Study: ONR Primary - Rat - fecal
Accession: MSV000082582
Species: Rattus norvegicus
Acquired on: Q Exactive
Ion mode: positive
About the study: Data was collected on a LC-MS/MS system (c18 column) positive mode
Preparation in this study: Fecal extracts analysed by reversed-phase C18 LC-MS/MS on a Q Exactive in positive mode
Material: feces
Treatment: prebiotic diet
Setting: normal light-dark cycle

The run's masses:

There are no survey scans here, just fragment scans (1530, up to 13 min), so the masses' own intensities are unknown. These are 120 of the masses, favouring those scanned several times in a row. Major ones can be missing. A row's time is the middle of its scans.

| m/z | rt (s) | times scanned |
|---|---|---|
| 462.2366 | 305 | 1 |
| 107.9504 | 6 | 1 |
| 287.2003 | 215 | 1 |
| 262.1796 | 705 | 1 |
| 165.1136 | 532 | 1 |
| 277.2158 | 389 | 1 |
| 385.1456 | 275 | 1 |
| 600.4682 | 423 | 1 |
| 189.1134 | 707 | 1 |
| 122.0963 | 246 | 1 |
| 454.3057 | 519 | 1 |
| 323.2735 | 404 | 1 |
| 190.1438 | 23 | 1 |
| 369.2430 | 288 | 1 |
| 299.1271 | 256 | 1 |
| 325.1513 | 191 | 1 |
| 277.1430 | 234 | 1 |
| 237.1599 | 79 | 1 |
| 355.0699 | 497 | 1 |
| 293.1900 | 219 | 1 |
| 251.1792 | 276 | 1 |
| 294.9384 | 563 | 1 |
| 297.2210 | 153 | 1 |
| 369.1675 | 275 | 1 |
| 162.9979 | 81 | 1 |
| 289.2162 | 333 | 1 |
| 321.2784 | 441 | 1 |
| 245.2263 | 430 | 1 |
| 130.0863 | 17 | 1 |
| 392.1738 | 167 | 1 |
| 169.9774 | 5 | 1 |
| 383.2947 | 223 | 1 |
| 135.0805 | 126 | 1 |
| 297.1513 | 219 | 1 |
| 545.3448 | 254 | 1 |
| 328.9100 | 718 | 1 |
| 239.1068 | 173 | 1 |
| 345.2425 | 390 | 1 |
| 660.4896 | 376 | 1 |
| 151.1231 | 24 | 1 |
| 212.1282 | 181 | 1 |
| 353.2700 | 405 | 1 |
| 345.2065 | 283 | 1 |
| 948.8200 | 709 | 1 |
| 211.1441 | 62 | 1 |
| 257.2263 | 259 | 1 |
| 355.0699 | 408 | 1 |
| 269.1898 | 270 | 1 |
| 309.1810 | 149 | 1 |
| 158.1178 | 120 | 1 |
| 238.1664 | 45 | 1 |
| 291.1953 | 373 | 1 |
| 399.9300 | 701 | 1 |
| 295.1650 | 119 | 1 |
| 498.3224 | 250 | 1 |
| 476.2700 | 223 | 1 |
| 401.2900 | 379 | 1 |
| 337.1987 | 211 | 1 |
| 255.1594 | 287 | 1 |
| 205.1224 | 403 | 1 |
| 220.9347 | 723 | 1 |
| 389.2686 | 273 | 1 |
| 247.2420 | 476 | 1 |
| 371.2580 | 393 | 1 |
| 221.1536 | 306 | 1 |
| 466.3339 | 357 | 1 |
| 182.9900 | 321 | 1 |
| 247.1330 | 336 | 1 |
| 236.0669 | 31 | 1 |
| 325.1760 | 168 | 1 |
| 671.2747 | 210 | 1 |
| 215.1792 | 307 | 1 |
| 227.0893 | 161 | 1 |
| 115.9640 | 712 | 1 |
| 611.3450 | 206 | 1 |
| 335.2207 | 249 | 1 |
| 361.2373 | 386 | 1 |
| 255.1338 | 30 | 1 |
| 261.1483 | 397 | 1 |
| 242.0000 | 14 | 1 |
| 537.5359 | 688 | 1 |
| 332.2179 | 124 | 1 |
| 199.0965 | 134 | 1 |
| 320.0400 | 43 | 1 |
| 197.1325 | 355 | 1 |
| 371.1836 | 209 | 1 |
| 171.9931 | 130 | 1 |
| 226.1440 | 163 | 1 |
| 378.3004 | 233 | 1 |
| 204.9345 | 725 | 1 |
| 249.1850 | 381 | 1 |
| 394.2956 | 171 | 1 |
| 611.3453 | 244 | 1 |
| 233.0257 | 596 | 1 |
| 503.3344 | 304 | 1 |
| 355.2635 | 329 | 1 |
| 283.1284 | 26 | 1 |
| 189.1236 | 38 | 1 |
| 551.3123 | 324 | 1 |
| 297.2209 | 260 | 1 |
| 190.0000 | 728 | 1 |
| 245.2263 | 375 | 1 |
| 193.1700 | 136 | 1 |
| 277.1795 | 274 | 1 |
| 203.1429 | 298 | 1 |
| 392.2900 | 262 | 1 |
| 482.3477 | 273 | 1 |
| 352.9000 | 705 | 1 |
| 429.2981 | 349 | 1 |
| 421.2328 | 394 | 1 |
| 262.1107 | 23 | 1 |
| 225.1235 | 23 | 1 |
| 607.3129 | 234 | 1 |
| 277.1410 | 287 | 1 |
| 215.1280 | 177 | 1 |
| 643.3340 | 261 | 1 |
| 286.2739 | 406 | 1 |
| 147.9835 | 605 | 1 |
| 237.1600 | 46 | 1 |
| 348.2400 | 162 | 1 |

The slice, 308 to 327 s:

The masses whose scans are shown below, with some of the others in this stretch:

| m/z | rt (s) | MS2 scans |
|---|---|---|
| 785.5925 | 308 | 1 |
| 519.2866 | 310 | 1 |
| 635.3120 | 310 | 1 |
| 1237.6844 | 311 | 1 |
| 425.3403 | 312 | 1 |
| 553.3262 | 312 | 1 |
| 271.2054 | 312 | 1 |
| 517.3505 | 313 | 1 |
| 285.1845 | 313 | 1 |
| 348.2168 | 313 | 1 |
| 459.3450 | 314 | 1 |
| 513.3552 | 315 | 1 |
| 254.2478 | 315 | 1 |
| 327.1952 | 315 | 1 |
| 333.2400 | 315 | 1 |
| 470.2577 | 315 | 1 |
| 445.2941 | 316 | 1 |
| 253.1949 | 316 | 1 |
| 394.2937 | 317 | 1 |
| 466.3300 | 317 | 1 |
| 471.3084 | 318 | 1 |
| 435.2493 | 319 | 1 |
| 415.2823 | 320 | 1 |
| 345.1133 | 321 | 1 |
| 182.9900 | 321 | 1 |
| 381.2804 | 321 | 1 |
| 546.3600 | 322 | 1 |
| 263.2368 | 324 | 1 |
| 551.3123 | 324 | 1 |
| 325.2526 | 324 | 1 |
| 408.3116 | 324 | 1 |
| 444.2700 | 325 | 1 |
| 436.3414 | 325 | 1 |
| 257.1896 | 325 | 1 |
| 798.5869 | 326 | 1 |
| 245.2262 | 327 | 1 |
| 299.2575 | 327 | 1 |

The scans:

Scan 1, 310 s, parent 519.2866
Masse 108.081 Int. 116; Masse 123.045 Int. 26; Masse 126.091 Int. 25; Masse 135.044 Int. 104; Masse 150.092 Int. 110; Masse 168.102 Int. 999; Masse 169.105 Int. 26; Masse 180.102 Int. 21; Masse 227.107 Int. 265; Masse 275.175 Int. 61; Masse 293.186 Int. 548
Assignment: Small ions: 150.092 C9H12NO+, 108.081 C7H10N+. Tentative formulas, best first: C31H39N2O5+ 0.08. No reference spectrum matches.

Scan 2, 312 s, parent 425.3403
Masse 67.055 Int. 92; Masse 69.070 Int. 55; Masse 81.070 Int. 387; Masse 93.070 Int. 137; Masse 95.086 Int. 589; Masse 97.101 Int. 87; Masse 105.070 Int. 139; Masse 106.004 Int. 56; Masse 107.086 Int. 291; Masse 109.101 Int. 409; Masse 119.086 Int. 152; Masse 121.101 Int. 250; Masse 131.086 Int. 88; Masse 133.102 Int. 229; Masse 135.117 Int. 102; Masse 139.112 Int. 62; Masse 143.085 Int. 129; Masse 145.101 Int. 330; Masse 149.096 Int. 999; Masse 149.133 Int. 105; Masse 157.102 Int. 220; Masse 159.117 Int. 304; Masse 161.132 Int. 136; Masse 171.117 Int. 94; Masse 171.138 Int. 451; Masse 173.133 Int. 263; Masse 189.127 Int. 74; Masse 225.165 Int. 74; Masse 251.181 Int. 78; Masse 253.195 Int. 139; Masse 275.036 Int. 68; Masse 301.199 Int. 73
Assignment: The ion is C29H45O2+. (p = 1.00).
Assigned peaks: 67.055 C5H7+; 69.070 C5H9+; 81.070 C6H9+; 93.070 C7H9+; 95.086 C7H11+; 97.101 C7H13+; 105.070 C8H9+; 107.086 C8H11+; 109.101 C8H13+; 119.086 C9H11+; 121.101 C9H13+; 131.086 C10H11+; 133.102 C10H13+; 135.117 C10H15+; 139.112 C9H15O+; 143.085 C11H11+; 145.101 C11H13+; 149.096 C10H13O+; 149.133 C11H17+; 157.102 C12H13+; 159.117 C12H15+; 161.132 C12H17+; 171.117 C13H15+; 171.138 C10H19O2+; 173.133 C13H17+; 189.127 C13H17O+; 251.181 C19H23+; 253.195 C19H25+

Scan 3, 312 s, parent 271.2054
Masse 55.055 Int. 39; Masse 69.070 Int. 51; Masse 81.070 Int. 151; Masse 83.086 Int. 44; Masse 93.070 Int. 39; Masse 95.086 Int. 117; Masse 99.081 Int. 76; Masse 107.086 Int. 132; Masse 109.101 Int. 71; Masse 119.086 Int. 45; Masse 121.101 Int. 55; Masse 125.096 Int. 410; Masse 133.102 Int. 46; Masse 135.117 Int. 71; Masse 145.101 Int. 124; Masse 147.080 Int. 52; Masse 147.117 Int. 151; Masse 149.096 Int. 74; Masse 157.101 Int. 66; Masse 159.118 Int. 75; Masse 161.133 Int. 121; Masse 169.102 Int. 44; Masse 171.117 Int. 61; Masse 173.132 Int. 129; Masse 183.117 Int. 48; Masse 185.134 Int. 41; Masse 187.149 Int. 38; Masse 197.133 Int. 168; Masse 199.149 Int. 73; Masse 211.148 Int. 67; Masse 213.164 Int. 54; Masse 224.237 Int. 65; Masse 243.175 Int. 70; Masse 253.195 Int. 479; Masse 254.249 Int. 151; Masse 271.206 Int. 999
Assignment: The ion is C19H27O+. (p = 1.00).
Assigned peaks: 55.055 C4H7+; 69.070 C5H9+; 81.070 C6H9+; 83.086 C6H11+; 93.070 C7H9+; 95.086 C7H11+; 99.081 C6H11O+; 107.086 C8H11+; 109.101 C8H13+; 119.086 C9H11+; 121.101 C9H13+; 125.096 C8H13O+; 133.102 C10H13+; 135.117 C10H15+; 145.101 C11H13+; 147.080 C10H11O+; 147.117 C11H15+; 149.096 C10H13O+; 157.101 C12H13+; 159.118 C12H15+; 161.133 C12H17+; 169.102 C13H13+; 171.117 C13H15+; 173.132 C13H17+ loss of C6H10O; 183.117 C14H15+ loss of C5H12O; 185.134 C14H17+ loss of C5H10O; 187.149 C14H19+ loss of C5H8O; 197.133 C15H17+ loss of C4H10O; 199.149 C15H19+ loss of C4H8O; 211.148 C16H19+ loss of C3H8O; 213.164 C16H21+ loss of C3H6O; 243.175 C17H23O+ loss of C2H4; 253.195 C19H25+ loss of H2O; 271.206 C19H27O+ precursor

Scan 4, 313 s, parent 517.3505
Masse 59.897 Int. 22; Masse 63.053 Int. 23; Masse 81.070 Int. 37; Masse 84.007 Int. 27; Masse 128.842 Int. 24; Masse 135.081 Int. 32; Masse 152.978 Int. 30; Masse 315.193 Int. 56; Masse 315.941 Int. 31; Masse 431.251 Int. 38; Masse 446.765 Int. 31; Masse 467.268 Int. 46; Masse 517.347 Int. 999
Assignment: Best ion formula, uncertain: C26H49N2O8+. A better scan would help confirm this.

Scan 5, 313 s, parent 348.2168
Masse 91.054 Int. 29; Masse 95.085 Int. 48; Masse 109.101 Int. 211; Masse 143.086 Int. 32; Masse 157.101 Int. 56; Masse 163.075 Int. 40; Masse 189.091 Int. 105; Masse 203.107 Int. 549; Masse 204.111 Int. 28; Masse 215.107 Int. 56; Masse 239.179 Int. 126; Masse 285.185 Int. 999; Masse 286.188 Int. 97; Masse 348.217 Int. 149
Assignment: C20H30NO4+; most likely C20H26O4 as [M+NH4]+. No structure assigned. (p = 0.99). Class: Prenol lipids.
Ranked candidates for C20H26O4 [M+NH4]+: CC(C(=O)O)c1ccc2c(c1)CCC1C(C)(C(=O)O)CCCC21C (0.36); none of these (0.64)
Assigned peaks: 95.085 C7H11+; 109.101 C8H13+; 157.101 C12H13+; 189.091 C12H13O2+; 203.107 C13H15O2+; 215.107 C14H15O2+; 239.179 C18H23+; 285.185 C19H25O2+ loss of CH5NO2; 348.217 C20H30NO4+ precursor

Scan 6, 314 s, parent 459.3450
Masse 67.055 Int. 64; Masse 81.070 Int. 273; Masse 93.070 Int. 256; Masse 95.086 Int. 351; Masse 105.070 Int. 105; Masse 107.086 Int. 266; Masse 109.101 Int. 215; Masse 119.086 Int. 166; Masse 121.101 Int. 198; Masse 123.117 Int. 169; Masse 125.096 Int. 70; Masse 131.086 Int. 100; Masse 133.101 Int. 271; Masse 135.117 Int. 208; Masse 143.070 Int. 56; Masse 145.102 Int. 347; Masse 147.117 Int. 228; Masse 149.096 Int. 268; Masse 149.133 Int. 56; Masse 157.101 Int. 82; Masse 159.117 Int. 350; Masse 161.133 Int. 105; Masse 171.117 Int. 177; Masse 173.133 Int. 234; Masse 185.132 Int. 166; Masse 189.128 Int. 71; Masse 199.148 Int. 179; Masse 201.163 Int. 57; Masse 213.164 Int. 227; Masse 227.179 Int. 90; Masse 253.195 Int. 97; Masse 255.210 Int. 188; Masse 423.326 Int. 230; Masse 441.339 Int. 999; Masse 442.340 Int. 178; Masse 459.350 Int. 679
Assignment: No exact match. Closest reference: cholic acid, CC(CCC(=O)O)C1CCC2C3C(O)CC4CC(O)CCC4(C)C3CC(O)C12C ([M+H-H2O]+ 391.2843), shifted by +68.0626 (+C5H8). That gives C29H47O4+. Treat the relationship as a lead only.
Assigned peaks: 67.055 C5H7+; 81.070 C6H9+; 93.070 C7H9+; 95.086 C7H11+; 105.070 C8H9+; 107.086 C8H11+; 109.101 C8H13+; 119.086 C9H11+; 121.101 C9H13+; 123.117 C9H15+; 131.086 C10H11+; 133.101 C10H13+; 135.117 C10H15+; 145.102 C11H13+; 147.117 C11H15+; 149.133 C11H17+; 157.101 C12H13+; 159.117 C12H15+; 161.133 C12H17+; 171.117 C13H15+; 173.133 C13H17+; 185.132 C14H17+; 199.148 C15H19+; 213.164 C16H21+; 227.179 C17H23+; 253.195 C19H25+; 255.210 C19H27+; 423.326 C29H43O2+ loss of 2 H2O; 441.339 C29H45O3+ loss of H2O; 459.350 C29H47O4+ precursor

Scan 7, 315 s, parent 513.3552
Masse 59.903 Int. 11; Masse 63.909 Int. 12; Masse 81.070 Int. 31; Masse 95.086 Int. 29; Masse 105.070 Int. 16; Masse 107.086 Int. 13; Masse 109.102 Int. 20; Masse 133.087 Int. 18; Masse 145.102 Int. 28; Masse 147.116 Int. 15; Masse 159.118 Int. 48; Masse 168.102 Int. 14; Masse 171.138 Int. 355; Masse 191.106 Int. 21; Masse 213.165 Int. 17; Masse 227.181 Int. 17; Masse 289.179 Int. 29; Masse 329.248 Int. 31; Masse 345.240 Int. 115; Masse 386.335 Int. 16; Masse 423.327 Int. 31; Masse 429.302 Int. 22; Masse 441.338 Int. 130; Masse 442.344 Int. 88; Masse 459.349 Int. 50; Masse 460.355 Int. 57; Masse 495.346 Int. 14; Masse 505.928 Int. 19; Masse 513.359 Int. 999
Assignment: Small ions: 171.138 C10H19O2+, 159.118 C12H15+, 145.102 C11H13+, 109.102 C8H13+, 95.086 C7H11+, 81.070 C6H9+. Tentative formulas, best first: C30H50NaO5+ 0.24. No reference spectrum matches.

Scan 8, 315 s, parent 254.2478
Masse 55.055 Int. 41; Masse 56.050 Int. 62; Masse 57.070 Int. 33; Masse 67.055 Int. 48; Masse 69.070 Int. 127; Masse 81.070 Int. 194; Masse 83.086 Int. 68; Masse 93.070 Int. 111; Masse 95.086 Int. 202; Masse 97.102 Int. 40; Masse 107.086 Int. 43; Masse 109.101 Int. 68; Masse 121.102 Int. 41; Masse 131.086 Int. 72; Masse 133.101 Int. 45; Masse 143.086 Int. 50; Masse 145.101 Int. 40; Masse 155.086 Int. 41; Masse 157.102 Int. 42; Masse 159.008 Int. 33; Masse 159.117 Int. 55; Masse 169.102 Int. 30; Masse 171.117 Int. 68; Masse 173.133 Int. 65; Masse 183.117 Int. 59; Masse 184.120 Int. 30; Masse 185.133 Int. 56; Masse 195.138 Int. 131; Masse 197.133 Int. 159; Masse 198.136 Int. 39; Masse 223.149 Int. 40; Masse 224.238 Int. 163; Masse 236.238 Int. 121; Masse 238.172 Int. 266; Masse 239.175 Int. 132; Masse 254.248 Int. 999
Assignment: The ion is C16H32NO+.

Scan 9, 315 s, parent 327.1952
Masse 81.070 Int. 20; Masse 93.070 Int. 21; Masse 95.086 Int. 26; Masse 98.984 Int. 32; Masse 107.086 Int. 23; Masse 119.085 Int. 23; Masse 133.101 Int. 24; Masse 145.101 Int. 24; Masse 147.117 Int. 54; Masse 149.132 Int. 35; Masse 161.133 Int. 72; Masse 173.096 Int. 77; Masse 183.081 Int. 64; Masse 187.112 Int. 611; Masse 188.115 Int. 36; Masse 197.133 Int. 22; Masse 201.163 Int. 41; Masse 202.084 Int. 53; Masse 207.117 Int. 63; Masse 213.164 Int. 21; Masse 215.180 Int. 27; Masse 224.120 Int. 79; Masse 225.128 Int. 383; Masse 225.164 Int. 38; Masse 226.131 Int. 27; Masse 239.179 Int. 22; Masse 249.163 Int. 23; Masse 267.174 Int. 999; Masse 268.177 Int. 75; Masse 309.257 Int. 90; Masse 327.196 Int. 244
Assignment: The ion is C21H27O3+. (p = 1.00).
Ranked candidates: COC(=O)C1(C)CCCC2(C)C1=CC(=O)c1cc(C(C)C)ccc12 as [M+H]+ (0.20); COC(=O)C1(C)CCCC2(C)c3ccc(C(C)C)cc3C(=O)C(O)C12 as [M+H-H2O]+ (0.13); none of these (0.67)
Assigned peaks: 147.117 C11H15+; 161.133 C12H17+; 173.096 C12H13O+; 183.081 C13H11O+; 187.112 C13H15O+; 201.163 C15H21+; 207.117 C16H15+; 225.128 C16H17O+; 267.174 C19H23O+ loss of C2H4O2; 327.196 C21H27O3+ precursor

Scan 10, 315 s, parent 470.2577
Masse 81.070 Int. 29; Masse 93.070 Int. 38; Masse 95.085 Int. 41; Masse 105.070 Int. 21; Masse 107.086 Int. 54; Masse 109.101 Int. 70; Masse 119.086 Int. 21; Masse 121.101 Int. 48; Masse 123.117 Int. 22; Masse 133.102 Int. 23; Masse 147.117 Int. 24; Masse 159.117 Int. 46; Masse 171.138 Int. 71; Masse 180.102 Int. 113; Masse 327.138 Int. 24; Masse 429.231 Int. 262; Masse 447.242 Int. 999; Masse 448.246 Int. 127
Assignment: Small ions: 171.138 C10H19O2+, 109.101 C8H13+, 107.086 C8H11+. No formula scored well. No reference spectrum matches.

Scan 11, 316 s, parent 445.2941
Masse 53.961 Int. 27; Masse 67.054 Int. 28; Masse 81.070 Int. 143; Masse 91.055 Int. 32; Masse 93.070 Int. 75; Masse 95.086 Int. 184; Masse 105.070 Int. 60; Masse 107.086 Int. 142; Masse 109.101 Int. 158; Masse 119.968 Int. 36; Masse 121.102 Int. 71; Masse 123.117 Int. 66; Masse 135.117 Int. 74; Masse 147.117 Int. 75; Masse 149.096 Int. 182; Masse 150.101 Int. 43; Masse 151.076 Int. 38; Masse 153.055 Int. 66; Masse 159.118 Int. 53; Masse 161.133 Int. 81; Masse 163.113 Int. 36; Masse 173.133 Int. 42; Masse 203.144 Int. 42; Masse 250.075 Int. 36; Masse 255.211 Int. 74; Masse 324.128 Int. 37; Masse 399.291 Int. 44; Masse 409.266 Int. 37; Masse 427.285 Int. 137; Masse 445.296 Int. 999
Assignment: The ion is C27H41O5+. (p = 0.99).
Assigned peaks: 67.054 C5H7+; 81.070 C6H9+; 91.055 C7H7+; 93.070 C7H9+; 95.086 C7H11+; 105.070 C8H9+; 107.086 C8H11+; 109.101 C8H13+; 121.102 C9H13+; 123.117 C9H15+; 135.117 C10H15+; 147.117 C11H15+; 149.096 C10H13O+; 151.076 C9H11O2+; 153.055 C8H9O3+; 159.118 C12H15+; 161.133 C12H17+; 163.113 C11H15O+; 173.133 C13H17+; 203.144 C14H19O+; 255.211 C19H27+; 399.291 C26H39O3+ loss of CH2O2; 427.285 C27H39O4+ loss of H2O; 445.296 C27H41O5+ precursor

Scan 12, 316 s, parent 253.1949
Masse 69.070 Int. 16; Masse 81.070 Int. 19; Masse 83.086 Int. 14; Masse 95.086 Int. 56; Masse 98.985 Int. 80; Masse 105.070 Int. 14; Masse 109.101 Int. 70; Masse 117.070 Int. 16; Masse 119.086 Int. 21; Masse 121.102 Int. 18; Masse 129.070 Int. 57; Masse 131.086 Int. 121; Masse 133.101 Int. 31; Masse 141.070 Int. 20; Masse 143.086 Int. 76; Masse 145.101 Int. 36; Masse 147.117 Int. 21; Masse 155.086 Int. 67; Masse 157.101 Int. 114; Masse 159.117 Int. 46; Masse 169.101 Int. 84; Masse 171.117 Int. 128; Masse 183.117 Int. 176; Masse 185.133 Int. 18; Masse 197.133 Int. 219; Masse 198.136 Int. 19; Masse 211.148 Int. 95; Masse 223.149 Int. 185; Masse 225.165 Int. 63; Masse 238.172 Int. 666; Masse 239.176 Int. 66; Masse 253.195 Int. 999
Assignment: The ion is C19H25+. (p = 0.99).
Assigned peaks: 95.086 C7H11+; 109.101 C8H13+; 129.070 C10H9+; 131.086 C10H11+; 133.101 C10H13+; 143.086 C11H11+; 145.101 C11H13+; 155.086 C12H11+ loss of C7H14; 157.101 C12H13+ loss of C7H12; 159.117 C12H15+ loss of C7H10; 169.101 C13H13+ loss of C6H12; 171.117 C13H15+ loss of C6H10; 183.117 C14H15+ loss of C5H10; 197.133 C15H17+ loss of C4H8; 211.148 C16H19+ loss of C3H6; 223.149 C17H19+ loss of C2H6; 225.165 C17H21+ loss of C2H4; 238.172 C18H22+•; 253.195 C19H25+ precursor

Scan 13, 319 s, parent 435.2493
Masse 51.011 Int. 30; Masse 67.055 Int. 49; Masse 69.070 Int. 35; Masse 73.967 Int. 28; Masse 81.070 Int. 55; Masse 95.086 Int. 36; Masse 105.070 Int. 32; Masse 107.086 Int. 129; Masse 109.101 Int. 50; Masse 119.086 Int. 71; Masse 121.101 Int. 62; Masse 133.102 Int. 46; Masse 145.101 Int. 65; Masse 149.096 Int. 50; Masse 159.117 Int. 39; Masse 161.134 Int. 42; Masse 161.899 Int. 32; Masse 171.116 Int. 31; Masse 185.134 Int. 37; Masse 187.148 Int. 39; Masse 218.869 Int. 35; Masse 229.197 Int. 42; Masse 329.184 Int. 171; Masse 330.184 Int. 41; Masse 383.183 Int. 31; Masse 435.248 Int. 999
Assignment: Small ions: 159.117 C12H15+, 145.101 C11H13+, 133.102 C10H13+, 121.101 C9H13+, 119.086 C9H11+, 109.101 C8H13+, 107.086 C8H11+, 105.070 C8H9+, 95.086 C7H11+, 81.070 C6H9+, 69.070 C5H9+, 67.055 C5H7+. No formula scored well. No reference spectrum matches.

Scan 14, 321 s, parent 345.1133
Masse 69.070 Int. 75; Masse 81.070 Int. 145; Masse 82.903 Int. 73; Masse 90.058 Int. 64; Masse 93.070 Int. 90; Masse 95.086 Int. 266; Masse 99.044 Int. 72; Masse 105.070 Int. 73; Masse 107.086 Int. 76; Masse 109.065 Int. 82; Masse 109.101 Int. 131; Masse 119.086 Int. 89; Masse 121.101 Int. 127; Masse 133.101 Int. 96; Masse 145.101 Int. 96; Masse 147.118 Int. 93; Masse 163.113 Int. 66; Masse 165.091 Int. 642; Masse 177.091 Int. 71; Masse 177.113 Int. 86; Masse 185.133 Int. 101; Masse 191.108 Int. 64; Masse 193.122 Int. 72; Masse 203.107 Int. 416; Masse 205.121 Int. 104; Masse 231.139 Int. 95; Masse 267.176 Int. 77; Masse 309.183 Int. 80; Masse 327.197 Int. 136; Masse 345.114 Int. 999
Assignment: Best ion formula, uncertain: C17H22NaO4S+. This ion alone may not settle the call. (p = 0.70).
Assigned peaks: 69.070 C5H9+; 81.070 C6H9+; 93.070 C7H9+; 95.086 C7H11+; 99.044 C5H7O2+; 105.070 C8H9+; 107.086 C8H11+; 109.065 C7H9O+; 109.101 C8H13+; 119.086 C9H11+; 121.101 C9H13+; 133.101 C10H13+; 145.101 C11H13+; 147.118 C11H15+; 165.091 C10H13O2+; 177.091 C11H13O2+; 185.133 C14H17+; 203.107 C13H15O2+; 231.139 C15H19O2+; 345.114 C17H22NaO4S+ precursor

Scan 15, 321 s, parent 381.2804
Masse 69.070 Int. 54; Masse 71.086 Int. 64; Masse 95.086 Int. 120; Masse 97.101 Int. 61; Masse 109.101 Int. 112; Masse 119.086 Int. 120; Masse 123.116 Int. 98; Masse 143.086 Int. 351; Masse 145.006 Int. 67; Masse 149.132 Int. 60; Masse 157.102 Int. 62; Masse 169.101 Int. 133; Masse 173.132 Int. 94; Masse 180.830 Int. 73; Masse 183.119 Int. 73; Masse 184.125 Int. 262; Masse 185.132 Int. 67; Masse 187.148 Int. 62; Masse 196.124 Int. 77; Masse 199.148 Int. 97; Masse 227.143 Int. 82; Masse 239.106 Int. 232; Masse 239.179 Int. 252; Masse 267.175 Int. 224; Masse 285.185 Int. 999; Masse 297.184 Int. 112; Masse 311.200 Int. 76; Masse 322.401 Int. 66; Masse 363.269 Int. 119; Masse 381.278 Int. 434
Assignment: Small ions: 173.132 C13H17+, 169.101 C13H13+, 157.102 C12H13+, 149.132 C11H17+, 143.086 C11H11+, 123.116 C9H15+, 119.086 C9H11+, 109.101 C8H13+, 97.101 C7H13+, 95.086 C7H11+, 71.086 C5H11+, 69.070 C5H9+. No formula scored well. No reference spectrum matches.

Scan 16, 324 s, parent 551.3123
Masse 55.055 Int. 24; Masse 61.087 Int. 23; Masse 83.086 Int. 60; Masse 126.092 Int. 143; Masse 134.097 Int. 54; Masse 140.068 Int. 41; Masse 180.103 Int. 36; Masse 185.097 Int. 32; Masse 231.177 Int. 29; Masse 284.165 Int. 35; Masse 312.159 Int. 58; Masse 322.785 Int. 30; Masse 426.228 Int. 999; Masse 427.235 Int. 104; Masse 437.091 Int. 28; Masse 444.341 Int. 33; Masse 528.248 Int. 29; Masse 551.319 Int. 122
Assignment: Small ions: 134.097 C9H12N+, 126.092 C7H12NO+, 83.086 C6H11+. No formula scored well. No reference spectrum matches.

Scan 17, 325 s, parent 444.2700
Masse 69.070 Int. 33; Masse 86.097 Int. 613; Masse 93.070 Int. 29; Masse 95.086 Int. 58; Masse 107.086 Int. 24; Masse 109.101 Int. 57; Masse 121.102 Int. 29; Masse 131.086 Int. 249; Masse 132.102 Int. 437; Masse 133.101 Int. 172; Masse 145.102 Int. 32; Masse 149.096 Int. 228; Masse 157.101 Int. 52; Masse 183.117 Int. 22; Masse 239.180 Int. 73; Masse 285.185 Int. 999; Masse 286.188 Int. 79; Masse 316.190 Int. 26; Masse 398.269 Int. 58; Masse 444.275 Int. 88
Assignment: Small ions: 157.101 C12H13+, 149.096 C10H13O+, 133.101 C10H13+, 132.102 C6H14NO2+, 131.086 C10H11+, 109.101 C8H13+, 95.086 C7H11+, 86.097 C5H12N+. Tentative formulas, best first: C21H38N3O7+ 0.46. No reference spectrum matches.

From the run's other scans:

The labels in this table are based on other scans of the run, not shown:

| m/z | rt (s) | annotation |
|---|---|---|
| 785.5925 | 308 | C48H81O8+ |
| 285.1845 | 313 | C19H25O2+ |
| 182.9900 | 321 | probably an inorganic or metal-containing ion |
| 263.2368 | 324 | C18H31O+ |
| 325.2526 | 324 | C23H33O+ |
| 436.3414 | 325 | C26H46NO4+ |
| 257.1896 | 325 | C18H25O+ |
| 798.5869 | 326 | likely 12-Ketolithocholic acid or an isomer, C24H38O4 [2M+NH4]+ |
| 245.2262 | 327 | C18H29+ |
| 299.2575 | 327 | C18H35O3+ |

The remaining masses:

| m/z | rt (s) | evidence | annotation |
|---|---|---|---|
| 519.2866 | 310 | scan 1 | unknown |
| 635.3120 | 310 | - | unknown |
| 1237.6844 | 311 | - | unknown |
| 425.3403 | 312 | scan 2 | C29H45O2+ |
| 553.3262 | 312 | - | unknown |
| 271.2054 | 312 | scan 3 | C19H27O+ |
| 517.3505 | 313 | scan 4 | tentatively C26H49N2O8+ |
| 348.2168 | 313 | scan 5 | probably C20H26O4 [M+NH4]+ |
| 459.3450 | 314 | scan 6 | C29H47O4+ |
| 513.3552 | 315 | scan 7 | unknown |
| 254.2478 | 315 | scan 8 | probably C16H32NO+ |
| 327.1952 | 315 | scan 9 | C21H27O3+ |
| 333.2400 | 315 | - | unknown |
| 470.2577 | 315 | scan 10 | unknown |
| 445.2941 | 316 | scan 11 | C27H41O5+ |
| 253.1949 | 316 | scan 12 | C19H25+ |
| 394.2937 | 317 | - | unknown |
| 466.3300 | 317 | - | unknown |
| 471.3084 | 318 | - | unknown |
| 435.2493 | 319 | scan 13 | unknown |
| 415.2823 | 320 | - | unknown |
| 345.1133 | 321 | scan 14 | tentatively C17H22NaO4S+ |
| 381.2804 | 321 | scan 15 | unknown |
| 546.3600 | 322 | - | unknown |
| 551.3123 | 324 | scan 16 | unknown |
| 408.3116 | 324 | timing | probably [M+NH4]+ of the molecule that gives 798.5869 (likely 12-Ketolithocholic acid or an isomer) |
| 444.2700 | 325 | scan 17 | unknown |

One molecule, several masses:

- At 326 s, 2 masses probably come from one molecule, likely 12-Ketolithocholic acid or an isomer (C24H38O4): 798.5869 [2M+NH4]+ and 408.3116 [M+NH4]+.